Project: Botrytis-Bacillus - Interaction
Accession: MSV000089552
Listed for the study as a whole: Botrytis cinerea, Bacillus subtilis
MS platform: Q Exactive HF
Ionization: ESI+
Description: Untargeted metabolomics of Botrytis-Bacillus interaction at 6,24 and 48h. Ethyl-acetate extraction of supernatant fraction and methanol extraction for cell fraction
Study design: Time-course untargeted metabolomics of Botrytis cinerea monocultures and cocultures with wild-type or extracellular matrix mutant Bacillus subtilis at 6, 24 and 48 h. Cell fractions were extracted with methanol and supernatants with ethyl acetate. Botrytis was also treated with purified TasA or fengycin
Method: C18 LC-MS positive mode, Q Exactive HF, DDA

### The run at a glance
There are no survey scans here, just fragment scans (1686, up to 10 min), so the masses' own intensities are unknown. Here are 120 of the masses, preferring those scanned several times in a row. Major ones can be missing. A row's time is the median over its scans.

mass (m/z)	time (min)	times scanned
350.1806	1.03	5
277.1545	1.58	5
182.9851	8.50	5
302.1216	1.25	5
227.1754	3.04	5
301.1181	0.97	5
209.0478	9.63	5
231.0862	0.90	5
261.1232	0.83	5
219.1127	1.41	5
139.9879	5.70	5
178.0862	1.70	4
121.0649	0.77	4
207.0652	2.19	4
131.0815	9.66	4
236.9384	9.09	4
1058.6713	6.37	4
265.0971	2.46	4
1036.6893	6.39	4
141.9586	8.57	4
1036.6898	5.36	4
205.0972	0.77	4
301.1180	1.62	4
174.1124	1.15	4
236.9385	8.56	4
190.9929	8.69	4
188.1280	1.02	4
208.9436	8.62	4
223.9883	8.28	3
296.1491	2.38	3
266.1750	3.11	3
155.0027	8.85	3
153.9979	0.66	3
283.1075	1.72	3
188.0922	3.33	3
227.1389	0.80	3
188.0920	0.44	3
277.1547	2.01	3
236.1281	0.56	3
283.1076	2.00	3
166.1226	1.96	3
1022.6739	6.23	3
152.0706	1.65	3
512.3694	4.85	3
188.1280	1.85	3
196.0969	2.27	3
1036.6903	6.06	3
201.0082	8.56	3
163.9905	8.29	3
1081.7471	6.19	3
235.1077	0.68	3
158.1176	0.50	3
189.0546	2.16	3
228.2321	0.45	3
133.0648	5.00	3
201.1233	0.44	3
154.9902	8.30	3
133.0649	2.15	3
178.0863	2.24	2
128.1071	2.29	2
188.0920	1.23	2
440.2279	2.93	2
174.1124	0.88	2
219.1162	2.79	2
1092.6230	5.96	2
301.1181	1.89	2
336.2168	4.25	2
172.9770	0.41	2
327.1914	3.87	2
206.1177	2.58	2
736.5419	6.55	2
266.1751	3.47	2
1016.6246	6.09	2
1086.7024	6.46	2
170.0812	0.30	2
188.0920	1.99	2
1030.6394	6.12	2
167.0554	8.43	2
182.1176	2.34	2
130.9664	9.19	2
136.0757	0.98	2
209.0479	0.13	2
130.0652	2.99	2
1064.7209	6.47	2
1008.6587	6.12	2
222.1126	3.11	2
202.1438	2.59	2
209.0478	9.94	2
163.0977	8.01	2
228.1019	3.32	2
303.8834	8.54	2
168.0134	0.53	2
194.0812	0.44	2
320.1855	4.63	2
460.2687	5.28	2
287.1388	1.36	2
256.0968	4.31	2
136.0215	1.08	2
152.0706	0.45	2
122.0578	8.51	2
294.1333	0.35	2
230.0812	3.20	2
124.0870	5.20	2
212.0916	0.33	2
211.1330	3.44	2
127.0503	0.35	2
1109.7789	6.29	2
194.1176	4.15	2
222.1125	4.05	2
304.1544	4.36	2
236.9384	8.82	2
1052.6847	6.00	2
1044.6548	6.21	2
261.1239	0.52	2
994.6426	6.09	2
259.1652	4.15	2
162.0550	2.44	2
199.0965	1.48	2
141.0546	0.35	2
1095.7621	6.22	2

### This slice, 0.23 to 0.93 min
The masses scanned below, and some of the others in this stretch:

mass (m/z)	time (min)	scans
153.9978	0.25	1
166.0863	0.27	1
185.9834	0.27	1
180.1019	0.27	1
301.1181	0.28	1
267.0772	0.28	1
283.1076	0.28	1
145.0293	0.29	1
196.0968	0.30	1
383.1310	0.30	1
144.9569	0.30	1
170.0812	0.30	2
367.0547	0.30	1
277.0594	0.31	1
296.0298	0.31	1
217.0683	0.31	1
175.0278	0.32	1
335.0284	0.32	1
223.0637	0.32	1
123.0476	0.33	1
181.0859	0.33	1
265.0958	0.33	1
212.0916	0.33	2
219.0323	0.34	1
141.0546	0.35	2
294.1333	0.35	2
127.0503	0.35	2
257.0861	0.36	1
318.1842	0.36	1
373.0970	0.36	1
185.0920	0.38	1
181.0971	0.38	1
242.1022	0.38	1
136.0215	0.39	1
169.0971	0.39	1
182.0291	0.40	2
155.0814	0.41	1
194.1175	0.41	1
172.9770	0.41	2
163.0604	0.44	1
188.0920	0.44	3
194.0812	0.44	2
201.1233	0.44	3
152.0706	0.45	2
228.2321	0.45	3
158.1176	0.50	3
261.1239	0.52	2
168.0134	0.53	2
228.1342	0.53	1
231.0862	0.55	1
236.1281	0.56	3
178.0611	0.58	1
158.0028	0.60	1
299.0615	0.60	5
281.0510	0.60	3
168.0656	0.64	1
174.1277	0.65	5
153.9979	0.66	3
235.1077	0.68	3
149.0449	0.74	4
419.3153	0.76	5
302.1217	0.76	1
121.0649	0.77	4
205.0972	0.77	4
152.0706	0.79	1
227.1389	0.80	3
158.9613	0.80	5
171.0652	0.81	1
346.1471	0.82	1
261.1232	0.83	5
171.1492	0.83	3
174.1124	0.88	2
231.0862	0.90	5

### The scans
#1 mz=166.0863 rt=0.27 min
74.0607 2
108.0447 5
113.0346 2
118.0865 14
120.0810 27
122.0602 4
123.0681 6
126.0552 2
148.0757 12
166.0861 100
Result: Ion C9H12NO2+, likely [M+H]+ of C9H11NO2; structure open. (p = 0.82).
Fragment ions:
  166.0861 C9H12NO2+ (precursor)
  148.0757 C9H10NO+
  126.0552 C6H8NO2+
  123.0681 C7H9NO+•
  122.0602 C7H8NO+
  120.0810 C8H10N+
  108.0447 C6H6NO+
  74.0607 C3H8NO+
Chance of each structure for C9H11NO2 [M+H]+:
  6% 1-(4-hydroxyanilino)propan-2-one, CC(=O)CNc1ccc(O)cc1
  4% 2-(4-aminophenyl)propanoic acid, CC(C(=O)O)c1ccc(N)cc1
  4% 5-amino-2-methyl-2,3-dihydro-1-benzofuran-3-ol, CC1Oc2ccc(N)cc2C1O
  86% none of these

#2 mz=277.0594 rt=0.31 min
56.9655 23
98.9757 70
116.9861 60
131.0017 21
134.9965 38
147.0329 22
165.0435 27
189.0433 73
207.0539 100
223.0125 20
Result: Likely calcium adduct ion: CaC9H17O7+. (p = 0.93)

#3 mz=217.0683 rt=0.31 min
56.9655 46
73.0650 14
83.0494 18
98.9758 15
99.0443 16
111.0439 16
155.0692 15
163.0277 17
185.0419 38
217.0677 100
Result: Precursor loses CH4O to 185.0419. Small ions: 73.0650 C4H9O+.

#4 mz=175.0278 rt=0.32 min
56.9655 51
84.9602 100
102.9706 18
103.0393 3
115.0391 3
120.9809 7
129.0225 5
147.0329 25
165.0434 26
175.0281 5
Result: Likely calcium adduct ion: CaC5H11O4+. (p = 0.69)

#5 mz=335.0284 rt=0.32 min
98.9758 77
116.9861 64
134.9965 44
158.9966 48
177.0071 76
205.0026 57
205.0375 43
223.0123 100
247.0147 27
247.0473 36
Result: Likely calcium adduct ion: CaC11H14NO7Na+. (p = 0.67)

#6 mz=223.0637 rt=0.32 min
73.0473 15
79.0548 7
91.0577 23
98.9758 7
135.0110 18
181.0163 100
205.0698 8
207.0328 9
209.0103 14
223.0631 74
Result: Precursor loses C3H6 to 181.0163. Small ions: 79.0548 C6H7+.

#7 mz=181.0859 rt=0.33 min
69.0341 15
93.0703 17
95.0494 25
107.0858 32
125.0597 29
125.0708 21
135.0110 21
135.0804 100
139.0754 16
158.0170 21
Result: Precursor loses C2H2O to 139.0754, CH2O2 to 135.0804, C2H2O3 to 107.0858. Small ions: 135.0804 C9H11O+, 125.0708 C6H9N2O+, 125.0597 C7H9O2+, 107.0858 C8H11+, 95.0494 C6H7O+, 93.0703 C7H9+, 69.0341 C4H5O+.

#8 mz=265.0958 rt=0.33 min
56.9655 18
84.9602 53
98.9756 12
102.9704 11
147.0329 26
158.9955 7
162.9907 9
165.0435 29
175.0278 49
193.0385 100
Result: Likely calcium adduct ion: CaC9H21O6+. (p = 0.94)

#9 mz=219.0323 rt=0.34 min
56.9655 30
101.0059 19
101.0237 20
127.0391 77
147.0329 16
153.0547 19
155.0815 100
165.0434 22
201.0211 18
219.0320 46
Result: Best ion formula, uncertain: C8H11O5S+. A better scan would help confirm this.

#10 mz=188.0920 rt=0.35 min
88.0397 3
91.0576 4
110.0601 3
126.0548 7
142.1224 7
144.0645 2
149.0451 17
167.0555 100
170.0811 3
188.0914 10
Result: Likely siloxane background ion. (p = 0.95)

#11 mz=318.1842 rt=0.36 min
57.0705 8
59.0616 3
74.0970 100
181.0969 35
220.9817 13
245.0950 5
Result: Ranked ion formulas (unconfirmed): C14H28N3O3S+, score 0.66. If right, neutral C14H27N3O3S, [M+H]+. If C14H28N3O3S+: assigned product ions: 245.0950 C10H17N2O3S+, 181.0969 C9H13N2O2+, 74.0970 C4H12N+, 57.0705 C4H9+.

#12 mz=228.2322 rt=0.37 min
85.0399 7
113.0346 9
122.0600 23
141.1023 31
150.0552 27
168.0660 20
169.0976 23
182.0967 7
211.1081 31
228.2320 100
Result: Best ion formula, uncertain: C14H30NO+. A better scan would help confirm this.

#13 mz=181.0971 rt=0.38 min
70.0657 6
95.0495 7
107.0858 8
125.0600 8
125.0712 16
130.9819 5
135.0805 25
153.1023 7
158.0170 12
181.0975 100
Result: The ion is C9H13N2O2+. (p = 0.93).
Fragment ions:
  181.0975 C9H13N2O2+ (precursor)
  153.1023 C8H13N2O+
  125.0712 C6H9N2O+
  125.0600 C7H9O2+
  107.0858 C8H11+
  95.0495 C6H7O+
  70.0657 C4H8N+

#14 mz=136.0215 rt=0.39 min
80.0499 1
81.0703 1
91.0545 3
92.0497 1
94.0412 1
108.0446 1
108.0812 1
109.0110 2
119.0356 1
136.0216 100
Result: Best ion formula, uncertain: C7H6NS+.

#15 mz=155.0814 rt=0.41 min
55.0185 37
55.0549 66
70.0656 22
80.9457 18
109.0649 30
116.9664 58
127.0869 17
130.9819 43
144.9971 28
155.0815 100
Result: Ion C7H11N2O2+, likely [M+H]+ of C7H10N2O2; structure open.

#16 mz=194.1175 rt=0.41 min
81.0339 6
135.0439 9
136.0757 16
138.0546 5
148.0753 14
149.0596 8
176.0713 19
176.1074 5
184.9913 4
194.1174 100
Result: Ion C11H16NO2+, likely [M+H]+ of C11H15NO2; structure open. (p = 0.79).
Fragment ions:
  194.1174 C11H16NO2+ (precursor)
  176.1074 C11H14NO+
  149.0596 C9H9O2+
  148.0753 C9H10NO+
  138.0546 C7H8NO2+
  136.0757 C8H10NO+
  135.0439 C8H7O2+
  81.0339 C5H5O+
Chance of each structure for C11H15NO2 [M+H]+:
  6% Butyl 4-aminobenzoate, CCCCOC(=O)c1ccc(N)cc1
  4% 4-(Butylamino)benzoic acid, CCCCNc1ccc(C(=O)O)cc1
  90% none of these

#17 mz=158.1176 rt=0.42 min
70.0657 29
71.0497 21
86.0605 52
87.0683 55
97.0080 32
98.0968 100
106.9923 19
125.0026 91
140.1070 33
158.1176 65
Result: Ion C8H16NO2+, likely [M+H]+ of C8H15NO2; structure open. (p = 0.76).
Fragment ions:
  158.1176 C8H16NO2+ (precursor)
  140.1070 C8H14NO+
  98.0968 C6H12N+
  86.0605 C4H8NO+
  71.0497 C4H7O+
  70.0657 C4H8N+

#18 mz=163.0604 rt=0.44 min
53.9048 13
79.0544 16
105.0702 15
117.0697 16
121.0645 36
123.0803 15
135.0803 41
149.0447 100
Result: Likely siloxane background ion. (p = 0.95)

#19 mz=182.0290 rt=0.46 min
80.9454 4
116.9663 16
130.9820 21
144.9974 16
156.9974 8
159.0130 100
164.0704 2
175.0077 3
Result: Likely inorganic or metal-containing ion. A better scan would help confirm this. (p = 0.78)

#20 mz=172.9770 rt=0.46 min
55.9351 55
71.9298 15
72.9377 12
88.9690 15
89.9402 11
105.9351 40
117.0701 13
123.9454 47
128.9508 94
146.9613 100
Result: Likely inorganic or metal-containing ion. (p = 0.80)

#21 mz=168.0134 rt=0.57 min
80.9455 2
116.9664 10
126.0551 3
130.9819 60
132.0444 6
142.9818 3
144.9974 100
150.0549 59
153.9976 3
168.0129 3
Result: Likely inorganic or metal-containing ion. A better scan would help confirm this. (p = 0.78)

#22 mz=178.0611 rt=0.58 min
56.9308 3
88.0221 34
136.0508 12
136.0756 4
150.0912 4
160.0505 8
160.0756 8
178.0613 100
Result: Best ion formula, uncertain: C8H8N3O2+.

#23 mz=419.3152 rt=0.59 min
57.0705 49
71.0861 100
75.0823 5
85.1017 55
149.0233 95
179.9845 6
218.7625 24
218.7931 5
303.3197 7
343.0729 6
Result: Ion C26H43O4+, likely [M+H]+ of C26H42O4; structure open. (p = 0.96). Class: Benzene and substituted derivatives.
Fragment ions:
  149.0233 C8H5O3+
  85.1017 C6H13+
  71.0861 C5H11+
  57.0705 C4H9+

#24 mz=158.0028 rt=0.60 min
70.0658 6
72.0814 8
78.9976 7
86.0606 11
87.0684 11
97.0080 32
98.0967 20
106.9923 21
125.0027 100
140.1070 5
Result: No annotation.

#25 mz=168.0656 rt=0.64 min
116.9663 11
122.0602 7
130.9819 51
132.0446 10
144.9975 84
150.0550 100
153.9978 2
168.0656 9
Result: Ion C8H10NO3+, likely [M+H]+ of C8H9NO3; structure open. Much of the strong signal is not assigned to this ion.

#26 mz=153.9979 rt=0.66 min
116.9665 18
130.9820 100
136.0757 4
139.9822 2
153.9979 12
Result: Likely inorganic or metal-containing ion. (p = 0.80)

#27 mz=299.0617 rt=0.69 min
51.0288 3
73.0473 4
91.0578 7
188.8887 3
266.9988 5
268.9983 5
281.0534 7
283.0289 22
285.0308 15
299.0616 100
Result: Likely metal adduct ion. (p = 0.52)

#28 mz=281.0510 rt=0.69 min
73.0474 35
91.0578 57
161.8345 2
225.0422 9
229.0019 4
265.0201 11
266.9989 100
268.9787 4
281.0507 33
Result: Likely siloxane background ion. (p = 0.95)

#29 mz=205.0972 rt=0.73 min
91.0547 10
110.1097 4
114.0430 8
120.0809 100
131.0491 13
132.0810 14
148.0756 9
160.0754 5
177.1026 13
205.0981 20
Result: [M+H]+ of C11H12N2O2; a weak lead is O=C1CNC(=O)C(Cc2ccccc2)N1 or something close to it. (p = 0.58).
Fragment ions:
  205.0981 C11H13N2O2+ (precursor)
  177.1026 C10H13N2O+
  160.0754 C10H10NO+
  148.0756 C9H10NO+
  132.0810 C9H10N+
  131.0491 C9H7O+
  120.0809 C8H10N+
  91.0547 C7H7+

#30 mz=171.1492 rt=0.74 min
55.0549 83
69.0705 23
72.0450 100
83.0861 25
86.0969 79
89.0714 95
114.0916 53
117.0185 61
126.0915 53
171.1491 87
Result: Ion C9H19N2O+, likely [M+H]+ of C9H18N2O; structure open. (p = 0.89).
Fragment ions:
  171.1491 C9H19N2O+ (precursor)
  126.0915 C7H12NO+
  114.0916 C6H12NO+
  89.0714 C3H9N2O+
  86.0969 C5H12N+
  83.0861 C6H11+
  72.0450 C3H6NO+
  69.0705 C5H9+
  55.0549 C4H7+
Chance of each structure for C9H18N2O [M+H]+:
  36% 3-Cyclohexyl-1,1-dimethylurea, CN(C)C(=O)NC1CCCCC1
  64% none of these

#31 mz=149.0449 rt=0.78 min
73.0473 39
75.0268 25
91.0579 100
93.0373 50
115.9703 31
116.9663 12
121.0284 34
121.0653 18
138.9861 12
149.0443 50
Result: No confident match or formula.

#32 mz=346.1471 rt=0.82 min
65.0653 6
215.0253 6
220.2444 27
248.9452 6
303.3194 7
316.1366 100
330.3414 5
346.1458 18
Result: Precursor loses CH2O to 316.1366. Ranked ion formulas (unconfirmed): C19H24NO3S+, score 0.20.

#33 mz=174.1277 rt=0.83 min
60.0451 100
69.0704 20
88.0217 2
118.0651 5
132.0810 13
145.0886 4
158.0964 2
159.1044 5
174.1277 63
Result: The ion is C12H16N+. Much of the strong signal is not assigned to this ion.

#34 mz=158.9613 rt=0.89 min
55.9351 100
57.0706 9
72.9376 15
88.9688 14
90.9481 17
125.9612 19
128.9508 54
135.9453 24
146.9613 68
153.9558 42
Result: Likely inorganic or metal-containing ion. (p = 0.80)

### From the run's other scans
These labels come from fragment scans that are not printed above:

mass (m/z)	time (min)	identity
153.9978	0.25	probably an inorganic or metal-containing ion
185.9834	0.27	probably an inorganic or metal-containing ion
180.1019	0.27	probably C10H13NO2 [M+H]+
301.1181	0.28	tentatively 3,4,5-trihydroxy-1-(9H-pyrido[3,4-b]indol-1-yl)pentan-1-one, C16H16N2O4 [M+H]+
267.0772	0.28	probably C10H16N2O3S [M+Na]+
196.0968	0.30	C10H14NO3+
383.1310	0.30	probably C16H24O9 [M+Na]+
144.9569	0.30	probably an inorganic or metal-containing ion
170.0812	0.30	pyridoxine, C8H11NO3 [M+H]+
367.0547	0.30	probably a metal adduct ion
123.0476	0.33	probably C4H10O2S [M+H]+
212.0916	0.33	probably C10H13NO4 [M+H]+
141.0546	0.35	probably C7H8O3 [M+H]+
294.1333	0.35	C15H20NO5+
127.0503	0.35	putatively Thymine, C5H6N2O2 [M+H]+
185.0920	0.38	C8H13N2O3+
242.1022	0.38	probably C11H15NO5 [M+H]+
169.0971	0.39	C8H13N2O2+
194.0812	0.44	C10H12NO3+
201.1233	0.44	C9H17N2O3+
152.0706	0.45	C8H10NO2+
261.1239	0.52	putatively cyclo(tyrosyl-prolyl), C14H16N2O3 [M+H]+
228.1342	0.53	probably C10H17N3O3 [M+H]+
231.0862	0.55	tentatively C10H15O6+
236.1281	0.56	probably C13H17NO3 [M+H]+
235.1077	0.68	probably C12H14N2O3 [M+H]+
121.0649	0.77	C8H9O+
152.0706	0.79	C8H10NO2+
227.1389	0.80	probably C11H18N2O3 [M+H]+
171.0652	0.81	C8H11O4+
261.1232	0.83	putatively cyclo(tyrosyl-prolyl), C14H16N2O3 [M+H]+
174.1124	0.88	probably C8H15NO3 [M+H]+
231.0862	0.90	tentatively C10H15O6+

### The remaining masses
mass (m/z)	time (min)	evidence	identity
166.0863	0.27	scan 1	probably C9H11NO2 [M+H]+
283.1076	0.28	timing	probably [M+H-H2O]+ of the molecule that gives 301.1181 (C16H16N2O4)
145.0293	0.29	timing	probably [M+Na]+ of the molecule that gives 123.0476 (C4H10O2S)
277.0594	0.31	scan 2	probably a calcium adduct ion
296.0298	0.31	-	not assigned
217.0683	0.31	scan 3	not assigned
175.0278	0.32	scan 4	probably a calcium adduct ion
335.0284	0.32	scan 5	probably a calcium adduct ion
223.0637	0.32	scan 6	not assigned
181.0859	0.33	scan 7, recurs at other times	not assigned (perhaps background, or a peak's tail)
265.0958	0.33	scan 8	probably a calcium adduct ion
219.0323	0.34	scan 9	tentatively C8H11O5S+
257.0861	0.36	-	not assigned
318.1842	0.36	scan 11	not assigned
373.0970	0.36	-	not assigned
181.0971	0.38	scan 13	C9H13N2O2+
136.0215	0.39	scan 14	tentatively C7H6NS+
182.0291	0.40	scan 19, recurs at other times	probably an inorganic or metal-containing ion (perhaps background, or a peak's tail)
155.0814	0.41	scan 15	probably C7H10N2O2 [M+H]+
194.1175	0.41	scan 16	probably C11H15NO2 [M+H]+
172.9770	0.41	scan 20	probably an inorganic or metal-containing ion
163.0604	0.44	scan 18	probably a siloxane background ion
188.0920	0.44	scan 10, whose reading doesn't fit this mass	not assigned
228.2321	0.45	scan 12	tentatively C14H30NO+
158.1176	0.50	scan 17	probably C8H15NO2 [M+H]+
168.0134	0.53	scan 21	probably an inorganic or metal-containing ion
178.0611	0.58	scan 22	tentatively C8H8N3O2+
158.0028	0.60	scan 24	not assigned
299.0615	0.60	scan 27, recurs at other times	probably a metal adduct ion (perhaps background, or a peak's tail)
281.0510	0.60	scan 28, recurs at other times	probably a siloxane background ion (perhaps background, or a peak's tail)
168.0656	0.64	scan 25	probably C8H9NO3 [M+H]+ (the spectrum may be mixed)
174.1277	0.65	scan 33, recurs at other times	probably C12H16N+ (the spectrum may be mixed) (perhaps background, or a peak's tail)
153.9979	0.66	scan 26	probably an inorganic or metal-containing ion
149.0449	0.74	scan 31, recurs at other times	not assigned (perhaps background, or a peak's tail)
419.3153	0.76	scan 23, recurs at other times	probably C26H42O4 [M+H]+ (perhaps background, or a peak's tail)
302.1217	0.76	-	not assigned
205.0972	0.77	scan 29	tentatively O=C1CNC(=O)C(Cc2ccccc2)N1 or an isomer, C11H12N2O2 [M+H]+
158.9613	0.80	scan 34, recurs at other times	probably an inorganic or metal-containing ion (perhaps background, or a peak's tail)
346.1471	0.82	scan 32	not assigned
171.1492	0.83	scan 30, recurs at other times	probably C9H18N2O [M+H]+ (perhaps background, or a peak's tail)

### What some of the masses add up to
- At 0.28 min, 2 masses probably come from one molecule, tentatively 3,4,5-trihydroxy-1-(9H-pyrido[3,4-b]indol-1-yl)pentan-1-one (C16H16N2O4): 301.1181 [M+H]+ and 283.1076 [M+H-H2O]+.
- At 0.33 min, 2 masses probably come from one molecule, C4H10O2S: 123.0476 [M+H]+ and 145.0293 [M+Na]+.